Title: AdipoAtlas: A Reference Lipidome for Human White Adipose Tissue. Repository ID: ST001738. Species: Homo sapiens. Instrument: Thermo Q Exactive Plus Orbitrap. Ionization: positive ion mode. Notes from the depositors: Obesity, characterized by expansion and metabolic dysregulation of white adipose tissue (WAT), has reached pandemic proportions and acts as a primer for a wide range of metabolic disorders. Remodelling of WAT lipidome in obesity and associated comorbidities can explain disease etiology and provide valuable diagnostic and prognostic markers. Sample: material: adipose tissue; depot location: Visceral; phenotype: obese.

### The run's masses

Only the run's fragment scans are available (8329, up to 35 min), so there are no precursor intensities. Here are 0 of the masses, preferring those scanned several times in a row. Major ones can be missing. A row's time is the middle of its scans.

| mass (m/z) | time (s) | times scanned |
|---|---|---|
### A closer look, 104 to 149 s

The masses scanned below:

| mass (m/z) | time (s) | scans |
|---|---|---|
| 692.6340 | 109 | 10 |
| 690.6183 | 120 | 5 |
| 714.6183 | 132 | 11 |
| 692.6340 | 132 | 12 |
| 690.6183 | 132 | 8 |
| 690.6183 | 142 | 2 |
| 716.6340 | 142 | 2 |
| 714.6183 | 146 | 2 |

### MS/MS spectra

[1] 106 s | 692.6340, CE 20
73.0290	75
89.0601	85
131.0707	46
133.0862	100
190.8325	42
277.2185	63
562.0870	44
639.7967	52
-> Best ion formula, uncertain: C47H82NO2+. This scan alone may not settle the call. Some main peaks are unassigned, so the spectrum may be mixed.

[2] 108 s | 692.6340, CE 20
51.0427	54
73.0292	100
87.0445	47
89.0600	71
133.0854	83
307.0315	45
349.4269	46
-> Best ion formula, uncertain: C47H82NO2+. This scan alone may not settle the call.

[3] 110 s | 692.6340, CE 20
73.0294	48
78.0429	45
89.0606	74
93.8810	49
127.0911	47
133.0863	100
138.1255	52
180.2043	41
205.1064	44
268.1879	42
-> Best ion formula, uncertain: C47H82NO2+. This scan alone may not settle the call. Some main peaks are unassigned, so the spectrum may be mixed.

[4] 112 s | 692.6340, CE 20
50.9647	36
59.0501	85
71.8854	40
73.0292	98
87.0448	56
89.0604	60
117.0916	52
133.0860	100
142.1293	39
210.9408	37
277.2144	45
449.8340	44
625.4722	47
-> Ion C47H82NO2+, likely [M+NH4]+ of C47H78O2; structure open. Estimated probability 0.70.
Peaks:
  59.0501 = C3H7O+
  73.0292 = C3H5O2+
  87.0448 = C4H7O2+
  117.0916 = C6H13O2+
  277.2144 = C18H29O2+

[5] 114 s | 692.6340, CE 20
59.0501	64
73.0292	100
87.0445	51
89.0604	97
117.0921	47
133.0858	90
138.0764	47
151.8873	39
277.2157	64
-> Best ion formula, uncertain: C47H82NO2+. Estimated probability 0.56.
Peaks:
  59.0501 = C3H7O+
  73.0292 = C3H5O2+
  87.0445 = C4H7O2+
  117.0921 = C6H13O2+
  277.2157 = C18H29O2+
Candidates for C47H78O2 [M+NH4]+, with the chance of each:
  CCCCCC=CCC=CCC=CCCCCC(=O)OC1CCC2(C)C(=CCC3C2CCC2(C)C(C(C)CCC(CC)C(C)C)CCC32)C1 (0.06)
  CCCCCC=CCC=CCC=CCC=CCCCC(=O)OC1CCC2(C)C(CCC3C2CCC2(C)C(C(C)CCCC(C)C)CCC32)C1 (0.05)
  none of these (0.89)

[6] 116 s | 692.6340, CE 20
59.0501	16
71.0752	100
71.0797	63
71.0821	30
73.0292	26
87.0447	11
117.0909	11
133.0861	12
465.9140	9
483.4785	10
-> Best ion formula, uncertain: C47H82NO2+. This scan alone may not settle the call. Some main peaks are unassigned, so the spectrum may be mixed.

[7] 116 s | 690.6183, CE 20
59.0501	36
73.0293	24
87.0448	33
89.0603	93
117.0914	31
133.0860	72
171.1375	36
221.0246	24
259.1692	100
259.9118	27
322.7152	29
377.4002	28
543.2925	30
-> Best ion formula, uncertain: C47H80NO2+. Estimated probability 0.64.
Peaks:
  59.0501 = C3H7O+
  73.0293 = C3H5O2+
  87.0448 = C4H7O2+
  117.0914 = C6H13O2+
  171.1375 = C10H19O2+
  259.1692 = C17H23O2+

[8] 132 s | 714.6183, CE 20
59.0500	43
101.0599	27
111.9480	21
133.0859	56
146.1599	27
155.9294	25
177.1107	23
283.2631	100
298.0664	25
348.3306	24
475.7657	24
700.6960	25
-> Best ion formula, uncertain: C47H81NNaO2+. This ion alone may not settle the call. Estimated probability 0.67.
Peaks:
  59.0500 = C3H7O+
  101.0599 = C5H9O2+
  283.2631 = C18H35O2+

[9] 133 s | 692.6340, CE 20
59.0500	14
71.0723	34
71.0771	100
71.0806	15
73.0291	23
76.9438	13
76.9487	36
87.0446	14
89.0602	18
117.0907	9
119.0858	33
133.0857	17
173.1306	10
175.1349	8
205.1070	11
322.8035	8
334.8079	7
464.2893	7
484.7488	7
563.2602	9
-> Best ion formula, uncertain: C47H82NO2+. This scan alone may not settle the call.

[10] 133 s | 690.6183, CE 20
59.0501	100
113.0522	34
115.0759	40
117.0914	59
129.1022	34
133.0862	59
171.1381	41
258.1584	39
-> Best ion formula, uncertain: C47H80NO2+. This scan alone may not settle the call. Estimated probability 0.73.
Peaks:
  59.0501 = C3H7O+
  115.0759 = C6H11O2+
  117.0914 = C6H13O2+
  171.1381 = C10H19O2+
Candidates for C47H76O2 [M+NH4]+, with the chance of each:
  CCC=CCC=CCC=CCC=CCCCCCC(=O)OC1CCC2(C)C(=CCC3C2CCC2(C)C(C(C)CCC(C)C(C)C)CCC32)C1 (0.23)
  SE 29:1/18:4, CCC=CCC=CCC=CCC=CCCCCC(=O)OC1CCC2(C)C(=CCC3C2CCC2(C)C(C(C)CCC(CC)C(C)C)CCC32)C1 (0.08)
  none of these (0.69)

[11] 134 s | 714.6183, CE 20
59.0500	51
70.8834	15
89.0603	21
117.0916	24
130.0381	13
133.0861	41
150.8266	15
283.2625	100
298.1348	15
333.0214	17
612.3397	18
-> Best ion formula, uncertain: C47H81NNaO2+. This ion alone may not settle the call. Estimated probability 0.64.
Peaks:
  59.0500 = C3H7O+
  117.0916 = C6H13O2+
  283.2625 = C18H35O2+

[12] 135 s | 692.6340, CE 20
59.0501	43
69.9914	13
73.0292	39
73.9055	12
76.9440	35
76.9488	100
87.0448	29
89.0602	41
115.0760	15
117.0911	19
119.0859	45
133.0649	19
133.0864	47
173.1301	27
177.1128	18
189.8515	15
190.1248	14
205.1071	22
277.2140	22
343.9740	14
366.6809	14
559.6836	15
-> Best ion formula, uncertain: C47H82NO2+.

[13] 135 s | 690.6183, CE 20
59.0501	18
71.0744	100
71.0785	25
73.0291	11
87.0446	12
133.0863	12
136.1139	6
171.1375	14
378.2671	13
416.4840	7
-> Best ion formula, uncertain: C47H80NO2+. Estimated probability 0.58.
Peaks:
  59.0501 = C3H7O+
  73.0291 = C3H5O2+
  87.0446 = C4H7O2+
  171.1375 = C10H19O2+

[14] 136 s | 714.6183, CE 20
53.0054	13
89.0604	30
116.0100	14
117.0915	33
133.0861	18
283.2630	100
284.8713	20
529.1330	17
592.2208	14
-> Best ion formula, uncertain: C47H81NNaO2+. This ion alone may not settle the call. Estimated probability 0.52.
Peaks:
  116.0100 = C5H3NNaO+
  117.0915 = C6H13O2+
  283.2630 = C18H35O2+

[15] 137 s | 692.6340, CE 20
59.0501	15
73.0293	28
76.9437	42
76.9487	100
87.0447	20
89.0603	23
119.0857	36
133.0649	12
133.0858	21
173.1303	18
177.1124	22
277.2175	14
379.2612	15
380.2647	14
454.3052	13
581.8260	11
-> Best ion formula, uncertain: C47H82NO2+.

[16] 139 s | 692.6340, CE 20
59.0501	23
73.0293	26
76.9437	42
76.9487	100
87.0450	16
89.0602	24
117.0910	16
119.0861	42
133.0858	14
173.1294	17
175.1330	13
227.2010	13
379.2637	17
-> Best ion formula, uncertain: C47H82NO2+.

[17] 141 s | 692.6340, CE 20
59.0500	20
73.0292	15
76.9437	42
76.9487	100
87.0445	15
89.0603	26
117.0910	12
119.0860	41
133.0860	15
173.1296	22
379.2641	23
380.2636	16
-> Best ion formula, uncertain: C47H82NO2+.

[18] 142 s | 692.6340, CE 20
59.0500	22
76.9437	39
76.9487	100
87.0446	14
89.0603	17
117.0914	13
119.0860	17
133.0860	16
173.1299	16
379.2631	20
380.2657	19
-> Best ion formula, uncertain: C47H82NO2+.

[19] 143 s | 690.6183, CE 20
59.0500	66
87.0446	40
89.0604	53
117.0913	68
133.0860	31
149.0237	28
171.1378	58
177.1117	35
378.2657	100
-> Best ion formula, uncertain: C47H80NO2+. Estimated probability 0.60.
Peaks:
  59.0500 = C3H7O+
  87.0446 = C4H7O2+
  117.0913 = C6H13O2+
  171.1378 = C10H19O2+
Candidates for C47H76O2 [M+NH4]+, with the chance of each:
  CCC=CCC=CCC=CCC=CCCCCCC(=O)OC1CCC2(C)C(=CCC3C2CCC2(C)C(C(C)CCC(C)C(C)C)CCC32)C1 (0.19)
  SE 29:1/18:4, CCC=CCC=CCC=CCC=CCCCCC(=O)OC1CCC2(C)C(=CCC3C2CCC2(C)C(C(C)CCC(CC)C(C)C)CCC32)C1 (0.08)
  none of these (0.73)

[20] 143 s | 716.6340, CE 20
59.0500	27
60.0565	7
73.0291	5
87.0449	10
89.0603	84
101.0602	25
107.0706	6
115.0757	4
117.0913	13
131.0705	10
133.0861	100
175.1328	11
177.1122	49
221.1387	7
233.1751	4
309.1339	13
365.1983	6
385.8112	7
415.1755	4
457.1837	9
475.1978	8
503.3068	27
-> Best ion formula, uncertain: C42H86NO7+. This spectrum alone may not be enough to confirm it. Estimated probability 0.56.
Peaks:
  59.0500 = C3H7O+
  73.0291 = C3H5O2+
  87.0449 = C4H7O2+
  101.0602 = C5H9O2+
  107.0706 = C4H11O3+
  115.0757 = C6H11O2+
  117.0913 = C6H13O2+
  131.0705 = C6H11O3+

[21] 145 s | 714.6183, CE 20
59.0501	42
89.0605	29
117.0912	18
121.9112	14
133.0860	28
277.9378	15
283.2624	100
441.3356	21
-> Best ion formula, uncertain: C47H81NNaO2+. This ion alone may not settle the call. Estimated probability 0.52.
Peaks:
  59.0501 = C3H7O+
  117.0912 = C6H13O2+
  283.2624 = C18H35O2+

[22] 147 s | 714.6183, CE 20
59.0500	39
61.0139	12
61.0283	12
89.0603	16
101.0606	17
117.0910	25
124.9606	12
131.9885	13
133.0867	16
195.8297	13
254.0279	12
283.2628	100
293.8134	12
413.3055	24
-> Best ion formula, uncertain: C47H81NNaO2+. This ion alone may not settle the call. Estimated probability 0.63.
Peaks:
  59.0500 = C3H7O+
  61.0283 = C2H5O2+
  101.0606 = C5H9O2+
  117.0910 = C6H13O2+
  283.2628 = C18H35O2+

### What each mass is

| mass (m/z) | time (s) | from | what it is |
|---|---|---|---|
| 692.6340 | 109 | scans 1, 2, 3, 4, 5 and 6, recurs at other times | probably C47H78O2 [M+NH4]+ (perhaps background, or a peak's tail) |
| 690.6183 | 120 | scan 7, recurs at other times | tentatively C47H80NO2+ (perhaps background, or a peak's tail) |
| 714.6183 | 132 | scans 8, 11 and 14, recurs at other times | tentatively C47H81NNaO2+ (perhaps background, or a peak's tail) |
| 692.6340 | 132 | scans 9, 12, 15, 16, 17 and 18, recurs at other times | tentatively C47H82NO2+ (perhaps background, or a peak's tail) |
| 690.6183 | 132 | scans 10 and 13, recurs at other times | tentatively C47H80NO2+ (perhaps background, or a peak's tail) |
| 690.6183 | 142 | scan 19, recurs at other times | tentatively C47H80NO2+ (perhaps background, or a peak's tail) |
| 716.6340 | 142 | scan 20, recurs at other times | tentatively C42H86NO7+ (perhaps background, or a peak's tail) |
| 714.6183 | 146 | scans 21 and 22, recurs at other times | tentatively C47H81NNaO2+ (perhaps background, or a peak's tail) |